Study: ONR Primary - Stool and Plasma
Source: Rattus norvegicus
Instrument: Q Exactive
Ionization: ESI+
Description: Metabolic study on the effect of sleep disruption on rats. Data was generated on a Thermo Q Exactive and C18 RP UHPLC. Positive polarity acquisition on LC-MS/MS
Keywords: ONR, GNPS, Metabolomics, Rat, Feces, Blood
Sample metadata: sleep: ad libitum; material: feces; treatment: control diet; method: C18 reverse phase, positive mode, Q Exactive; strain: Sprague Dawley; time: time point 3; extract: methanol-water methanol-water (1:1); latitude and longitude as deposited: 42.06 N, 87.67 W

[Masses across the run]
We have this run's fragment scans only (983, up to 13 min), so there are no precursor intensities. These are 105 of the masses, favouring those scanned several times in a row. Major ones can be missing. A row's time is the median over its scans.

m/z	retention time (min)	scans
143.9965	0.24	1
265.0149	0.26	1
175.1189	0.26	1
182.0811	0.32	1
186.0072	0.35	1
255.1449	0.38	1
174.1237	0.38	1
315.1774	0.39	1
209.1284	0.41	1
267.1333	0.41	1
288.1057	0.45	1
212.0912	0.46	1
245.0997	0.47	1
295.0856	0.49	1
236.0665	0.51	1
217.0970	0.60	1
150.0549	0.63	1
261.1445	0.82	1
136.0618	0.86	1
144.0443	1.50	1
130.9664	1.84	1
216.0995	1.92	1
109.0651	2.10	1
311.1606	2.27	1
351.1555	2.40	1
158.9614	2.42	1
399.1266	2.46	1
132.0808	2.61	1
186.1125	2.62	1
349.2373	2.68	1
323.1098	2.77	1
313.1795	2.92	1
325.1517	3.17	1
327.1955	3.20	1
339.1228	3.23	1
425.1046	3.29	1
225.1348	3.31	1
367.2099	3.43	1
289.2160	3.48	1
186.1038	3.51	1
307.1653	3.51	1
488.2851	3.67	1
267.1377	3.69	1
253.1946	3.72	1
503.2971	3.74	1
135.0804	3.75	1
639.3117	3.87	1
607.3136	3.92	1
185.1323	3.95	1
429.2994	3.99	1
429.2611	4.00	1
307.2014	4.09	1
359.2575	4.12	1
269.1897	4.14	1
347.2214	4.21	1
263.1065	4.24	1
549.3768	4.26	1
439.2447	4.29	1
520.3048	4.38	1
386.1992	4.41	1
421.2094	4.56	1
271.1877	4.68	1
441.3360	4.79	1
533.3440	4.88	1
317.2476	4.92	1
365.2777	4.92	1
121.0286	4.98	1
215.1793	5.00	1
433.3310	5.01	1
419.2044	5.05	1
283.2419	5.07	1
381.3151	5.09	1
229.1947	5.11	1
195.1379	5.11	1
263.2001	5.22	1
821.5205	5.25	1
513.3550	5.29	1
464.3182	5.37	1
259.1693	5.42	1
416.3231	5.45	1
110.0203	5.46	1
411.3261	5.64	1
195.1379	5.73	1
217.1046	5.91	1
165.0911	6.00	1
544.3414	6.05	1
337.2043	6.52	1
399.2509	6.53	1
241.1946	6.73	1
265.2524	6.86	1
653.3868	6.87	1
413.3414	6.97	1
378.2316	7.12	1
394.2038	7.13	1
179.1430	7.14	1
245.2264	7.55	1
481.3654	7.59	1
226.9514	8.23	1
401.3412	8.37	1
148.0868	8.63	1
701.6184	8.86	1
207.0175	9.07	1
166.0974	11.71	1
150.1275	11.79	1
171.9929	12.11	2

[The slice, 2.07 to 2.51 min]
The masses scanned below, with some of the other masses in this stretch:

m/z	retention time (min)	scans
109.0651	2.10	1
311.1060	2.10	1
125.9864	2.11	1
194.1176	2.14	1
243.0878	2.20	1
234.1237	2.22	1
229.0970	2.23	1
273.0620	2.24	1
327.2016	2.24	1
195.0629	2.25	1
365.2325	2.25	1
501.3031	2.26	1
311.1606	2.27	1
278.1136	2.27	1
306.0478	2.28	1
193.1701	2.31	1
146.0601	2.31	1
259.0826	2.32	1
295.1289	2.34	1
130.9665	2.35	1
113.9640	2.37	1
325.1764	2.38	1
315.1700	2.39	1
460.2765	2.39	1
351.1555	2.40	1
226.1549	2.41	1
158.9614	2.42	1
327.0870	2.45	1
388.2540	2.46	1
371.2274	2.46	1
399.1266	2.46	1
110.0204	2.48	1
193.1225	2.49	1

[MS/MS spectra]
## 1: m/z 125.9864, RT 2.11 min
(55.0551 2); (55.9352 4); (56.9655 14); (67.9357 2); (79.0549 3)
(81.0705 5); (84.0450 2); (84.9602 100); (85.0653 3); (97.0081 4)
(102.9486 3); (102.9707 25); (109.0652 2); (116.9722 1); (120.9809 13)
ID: Reads as calcium adduct ion (CaC3H4NO2+).

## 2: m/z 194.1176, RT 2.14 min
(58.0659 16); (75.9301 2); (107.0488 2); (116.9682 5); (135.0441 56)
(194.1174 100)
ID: [M]+ of C11H16NO2; best candidate, uncertain: (4-carboxyphenyl)methyl-trimethylazanium, C[N+](C)(C)Cc1ccc(C(=O)O)cc1.
Structure candidates for C11H16NO2 [M]+, most likely first:
(4-carboxyphenyl)methyl-trimethylazanium, C[N+](C)(C)Cc1ccc(C(=O)O)cc1 (0.58)
(3-carboxyphenyl)methyl-trimethylazanium, C[N+](C)(C)Cc1cccc(C(=O)O)c1 (0.06)
other (0.36)
Peak formulas, by exact mass:
58.0659 = C3H8N+
135.0441 = C8H7O2+ (C3H9N lost)
194.1174 = precursor

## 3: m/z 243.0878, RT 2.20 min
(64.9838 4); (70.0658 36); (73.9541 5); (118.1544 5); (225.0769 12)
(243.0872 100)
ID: Best ion formula, uncertain: C12H11N4O2+.

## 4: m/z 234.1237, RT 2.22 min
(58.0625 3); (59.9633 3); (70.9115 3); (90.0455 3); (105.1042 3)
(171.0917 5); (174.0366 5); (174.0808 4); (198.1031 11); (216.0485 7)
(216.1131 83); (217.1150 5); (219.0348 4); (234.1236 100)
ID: Likely formula C12H15N3O2 ([M+H]+, ion C12H16N3O2+). This scan alone may not settle the call.
Peak formulas, by exact mass:
171.0917 = C11H11N2+ (CH5NO2 lost)
198.1031 = C12H12N3+ (2 H2O lost)
216.1131 = C12H14N3O+ (H2O lost)
234.1236 = precursor

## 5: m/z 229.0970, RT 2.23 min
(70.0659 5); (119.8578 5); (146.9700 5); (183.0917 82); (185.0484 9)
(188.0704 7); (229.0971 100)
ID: Best ion formula, uncertain: C13H13N2O2+.
Structure candidates for C13H12N2O2 [M+H]+, most likely first:
CC1=NC(C(=O)O)Cc2c1[nH]c1ccccc21 (0.32)
other (0.68)
Peak formulas, by exact mass:
70.0659 = C4H8N+
183.0917 = C12H11N2+ (CH2O2 lost)
188.0704 = C11H10NO2+ (C2H3N lost)
229.0971 = precursor

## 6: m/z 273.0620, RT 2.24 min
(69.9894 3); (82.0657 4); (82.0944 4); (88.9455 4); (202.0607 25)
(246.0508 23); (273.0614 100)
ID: Best ion formula, uncertain: C12H9N4O4+. This scan alone may not settle the call.
Structure candidates for C12H8N4O4 [M+H]+, most likely first:
10-methyl-2,4-dioxobenzo[g]pteridine-7-carboxylic acid, Cn1c2nc(=O)[nH]c(=O)c-2nc2cc(C(=O)O)ccc21 (0.07)
8-methyl-2,4-dioxo-1H-benzo[g]pteridine-7-carboxylic acid, Cc1cc2nc3[nH]c(=O)[nH]c(=O)c3nc2cc1C(=O)O (0.04)
7-methyl-2,4-dioxo-1H-benzo[g]pteridine-8-carboxylic acid, Cc1cc2nc3c(=O)[nH]c(=O)[nH]c3nc2cc1C(=O)O (0.03)
other (0.86)
Peak formulas, by exact mass:
202.0607 = C10H8N3O2+ (C2HNO2 lost)
246.0508 = C11H8N3O4+ (HCN lost)
273.0614 = precursor

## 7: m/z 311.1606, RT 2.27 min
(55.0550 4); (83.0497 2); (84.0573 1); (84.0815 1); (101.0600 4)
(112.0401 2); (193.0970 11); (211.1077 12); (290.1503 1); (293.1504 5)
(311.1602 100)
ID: Best ion formula, uncertain: C15H23N2O5+.
Structure candidates for C15H22N2O5 [M+H]+, most likely first:
5-[[3-(4-carboxybutoxy)-2-pyridinyl]amino]pentanoic acid, O=C(O)CCCCNc1ncccc1OCCCCC(=O)O (0.31)
O=C(O)CCCCN(CCCCC(=O)O)c1ncccc1O (in silico) (0.03)
other (0.66)
Peak formulas, by exact mass:
55.0550 = C4H7+
83.0497 = C5H7O+
84.0815 = C5H10N+
101.0600 = C5H9O2+
112.0401 = C5H6NO2+
193.0970 = C10H13N2O2+
211.1077 = C10H15N2O3+
293.1504 = C15H21N2O4+ (H2O lost)
311.1602 = precursor

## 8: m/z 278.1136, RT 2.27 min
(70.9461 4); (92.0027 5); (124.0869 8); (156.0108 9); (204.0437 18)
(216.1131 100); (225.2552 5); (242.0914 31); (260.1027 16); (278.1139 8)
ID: Ion formula C13H16N3O4+; adduct and structure open. This scan alone may not settle the call.
Peak formulas, by exact mass:
124.0869 = C6H10N3+
216.1131 = C12H14N3O+ (CH2O3 lost)
260.1027 = C13H14N3O3+ (H2O lost)
278.1139 = precursor

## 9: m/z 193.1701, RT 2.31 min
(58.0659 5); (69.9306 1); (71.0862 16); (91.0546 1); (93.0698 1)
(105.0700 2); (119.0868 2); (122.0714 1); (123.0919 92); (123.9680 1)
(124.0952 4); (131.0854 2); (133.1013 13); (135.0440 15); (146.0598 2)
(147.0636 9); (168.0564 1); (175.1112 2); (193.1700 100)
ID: Best ion formula, uncertain: C12H21N2+.
Peak formulas, by exact mass:
58.0659 = C3H8N+
71.0862 = C5H11+
123.0919 = C7H11N2+ (C5H10 lost)
133.1013 = C10H13+ (C2H8N2 lost)
193.1700 = precursor

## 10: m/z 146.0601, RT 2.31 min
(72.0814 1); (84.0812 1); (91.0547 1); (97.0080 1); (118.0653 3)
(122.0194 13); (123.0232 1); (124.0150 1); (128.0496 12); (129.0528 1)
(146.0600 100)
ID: Ion formula C9H8NO+; adduct and structure open. Likely class: Quinolines and derivatives.
Peak formulas, by exact mass:
91.0547 = C7H7+ (C2HNO lost)
118.0653 = C8H8N+ (CO lost)
128.0496 = C9H6N+ (H2O lost)
146.0600 = precursor

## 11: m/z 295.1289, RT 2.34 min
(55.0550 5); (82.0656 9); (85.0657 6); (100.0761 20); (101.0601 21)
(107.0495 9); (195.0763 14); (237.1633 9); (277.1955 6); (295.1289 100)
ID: Best ion formula, uncertain: C14H19N2O5+.
Peak formulas, by exact mass:
55.0550 = C4H7+
82.0656 = C5H8N+
85.0657 = C5H9O+
100.0761 = C5H10NO+
101.0601 = C5H9O2+
107.0495 = C7H7O+
195.0763 = C9H11N2O3+
295.1289 = precursor

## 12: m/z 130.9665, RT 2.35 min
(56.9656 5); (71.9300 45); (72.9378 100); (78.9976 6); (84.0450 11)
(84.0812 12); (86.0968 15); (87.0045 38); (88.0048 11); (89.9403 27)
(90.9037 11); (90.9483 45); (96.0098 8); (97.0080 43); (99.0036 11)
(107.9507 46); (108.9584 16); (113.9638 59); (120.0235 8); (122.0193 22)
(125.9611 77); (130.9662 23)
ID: Reads as iron adduct ion (FeC2H5NO2+).

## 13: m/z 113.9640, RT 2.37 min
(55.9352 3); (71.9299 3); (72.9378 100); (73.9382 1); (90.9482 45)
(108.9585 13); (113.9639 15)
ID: Reads as iron adduct ion (FeC2H4NO+).

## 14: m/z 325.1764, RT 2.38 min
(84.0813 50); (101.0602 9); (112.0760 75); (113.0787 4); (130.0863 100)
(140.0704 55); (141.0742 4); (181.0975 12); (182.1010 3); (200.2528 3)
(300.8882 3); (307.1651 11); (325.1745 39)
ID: Best ion formula, uncertain: C16H25N2O5+.
Peak formulas, by exact mass:
84.0813 = C5H10N+
101.0602 = C5H9O2+
112.0760 = C6H10NO+
130.0863 = C6H12NO2+
140.0704 = C7H10NO2+
181.0975 = C9H13N2O2+
307.1651 = C16H23N2O4+ (H2O lost)
325.1745 = precursor

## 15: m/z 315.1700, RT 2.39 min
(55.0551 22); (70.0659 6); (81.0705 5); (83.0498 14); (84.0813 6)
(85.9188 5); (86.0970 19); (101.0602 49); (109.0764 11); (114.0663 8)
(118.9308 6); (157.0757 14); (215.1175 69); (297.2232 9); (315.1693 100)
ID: Best ion formula, uncertain: C18H23N2O3+.
Peak formulas, by exact mass:
55.0551 = C4H7+
70.0659 = C4H8N+
81.0705 = C6H9+
83.0498 = C5H7O+
84.0813 = C5H10N+
86.0970 = C5H12N+
101.0602 = C5H9O2+
109.0764 = C6H9N2+
157.0757 = C10H9N2+
215.1175 = C13H15N2O+
315.1693 = precursor

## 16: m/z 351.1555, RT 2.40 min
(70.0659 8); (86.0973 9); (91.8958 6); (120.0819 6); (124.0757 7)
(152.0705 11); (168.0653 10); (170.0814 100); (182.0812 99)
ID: Low-mass fragments fit 170.0814 C8H12NO3+, 168.0653 C8H10NO3+, 152.0705 C8H10NO2+, 124.0757 C7H10NO+. Ranked ion formulas (unconfirmed): C17H23N2O6+, score 0.22. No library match.

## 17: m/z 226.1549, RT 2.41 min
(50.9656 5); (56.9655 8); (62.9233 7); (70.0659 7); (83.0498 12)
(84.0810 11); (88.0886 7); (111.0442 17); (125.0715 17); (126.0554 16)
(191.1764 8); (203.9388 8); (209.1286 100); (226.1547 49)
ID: Best ion formula, uncertain: C11H20N3O2+.
Peak formulas, by exact mass:
70.0659 = C4H8N+
83.0498 = C5H7O+
84.0810 = C5H10N+
111.0442 = C6H7O2+
125.0715 = C6H9N2O+
126.0554 = C6H8NO2+
209.1286 = C11H17N2O2+ (NH3 lost)
226.1547 = precursor

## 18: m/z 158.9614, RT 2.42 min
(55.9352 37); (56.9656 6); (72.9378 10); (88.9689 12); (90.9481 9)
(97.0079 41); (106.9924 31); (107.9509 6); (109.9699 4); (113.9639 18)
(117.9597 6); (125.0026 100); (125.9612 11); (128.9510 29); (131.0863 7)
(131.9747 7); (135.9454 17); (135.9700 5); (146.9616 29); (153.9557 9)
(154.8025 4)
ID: Reads as salt cluster ion.

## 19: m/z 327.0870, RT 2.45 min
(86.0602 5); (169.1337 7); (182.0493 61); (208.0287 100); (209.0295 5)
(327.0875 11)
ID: [M+H]+ of C11H14N6O4S; best candidate, uncertain: CSc1nc(NC(=O)NC(C(=O)O)C(C)O)c2[nH]cnc2n1.
Structure candidates for C11H14N6O4S [M+H]+, most likely first:
CSc1nc(NC(=O)NC(C(=O)O)C(C)O)c2[nH]cnc2n1 (0.55)
other (0.45)
Peak formulas, by exact mass:
86.0602 = C4H8NO+
208.0287 = C7H6N5OS+
327.0875 = precursor

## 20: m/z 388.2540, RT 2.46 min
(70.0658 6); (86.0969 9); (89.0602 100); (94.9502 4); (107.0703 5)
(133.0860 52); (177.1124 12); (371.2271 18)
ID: [M+NH4]+ of C16H34O9, probably Octaethylene glycol, OCCOCCOCCOCCOCCOCCOCCOCCO. Likely class: Organooxygen compounds.
Structure candidates for C16H34O9 [M+NH4]+, most likely first:
Octaethylene glycol, OCCOCCOCCOCCOCCOCCOCCOCCO (0.90)
other (0.10)
Peak formulas, by exact mass:
89.0602 = C4H9O2+
107.0703 = C4H11O3+
133.0860 = C6H13O3+
177.1124 = C8H17O4+
371.2271 = C16H35O9+ (NH3 lost)

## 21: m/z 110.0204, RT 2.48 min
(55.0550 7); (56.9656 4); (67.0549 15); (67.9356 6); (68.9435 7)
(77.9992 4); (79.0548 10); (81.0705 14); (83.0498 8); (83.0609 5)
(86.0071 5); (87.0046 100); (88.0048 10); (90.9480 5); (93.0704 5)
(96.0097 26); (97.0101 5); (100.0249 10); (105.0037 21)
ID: Reads as inorganic or metal-containing ion.

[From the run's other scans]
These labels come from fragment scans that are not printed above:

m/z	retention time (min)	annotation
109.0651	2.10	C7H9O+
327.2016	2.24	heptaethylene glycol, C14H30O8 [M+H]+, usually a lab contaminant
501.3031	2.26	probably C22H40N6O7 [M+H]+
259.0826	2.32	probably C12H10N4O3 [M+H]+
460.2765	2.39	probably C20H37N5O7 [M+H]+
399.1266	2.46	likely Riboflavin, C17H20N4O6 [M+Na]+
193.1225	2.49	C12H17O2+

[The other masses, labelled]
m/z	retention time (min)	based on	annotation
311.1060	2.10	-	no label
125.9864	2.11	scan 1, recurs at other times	probably a calcium adduct ion (perhaps background, or a peak's tail)
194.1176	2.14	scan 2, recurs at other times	tentatively (4-carboxyphenyl)methyl-trimethylazanium, C11H16NO2 [M]+, usually a lab contaminant (perhaps background, or a peak's tail)
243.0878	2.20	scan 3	tentatively C12H11N4O2+
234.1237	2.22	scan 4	probably C12H15N3O2 [M+H]+
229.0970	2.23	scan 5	tentatively C13H13N2O2+
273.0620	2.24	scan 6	tentatively C12H9N4O4+
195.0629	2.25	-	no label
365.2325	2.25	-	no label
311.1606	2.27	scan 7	tentatively C15H23N2O5+
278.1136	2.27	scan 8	probably C13H16N3O4+
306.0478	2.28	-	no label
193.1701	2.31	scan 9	tentatively C12H21N2+
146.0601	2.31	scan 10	C9H8NO+
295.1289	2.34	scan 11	tentatively C14H19N2O5+
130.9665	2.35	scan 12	probably an iron adduct ion
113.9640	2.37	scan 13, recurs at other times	probably an iron adduct ion (perhaps background, or a peak's tail)
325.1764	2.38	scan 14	tentatively C16H25N2O5+
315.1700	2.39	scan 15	tentatively C18H23N2O3+
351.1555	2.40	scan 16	no label
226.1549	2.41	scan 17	tentatively C11H20N3O2+
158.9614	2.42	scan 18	probably a salt cluster ion
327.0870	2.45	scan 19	tentatively CSc1nc(NC(=O)NC(C(=O)O)C(C)O)c2[nH]cnc2n1, C11H14N6O4S [M+H]+
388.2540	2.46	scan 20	likely Octaethylene glycol, C16H34O9 [M+NH4]+, usually a lab contaminant
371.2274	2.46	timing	probably [M+H]+ of the molecule that gives 388.2540 (likely Octaethylene glycol), usually a lab contaminant
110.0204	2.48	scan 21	probably an inorganic or metal-containing ion

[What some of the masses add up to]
- At 2.46 min, 2 masses probably come from one molecule, likely Octaethylene glycol (C16H34O9), usually a lab contaminant: 388.2540 [M+NH4]+ and 371.2274 [M+H]+.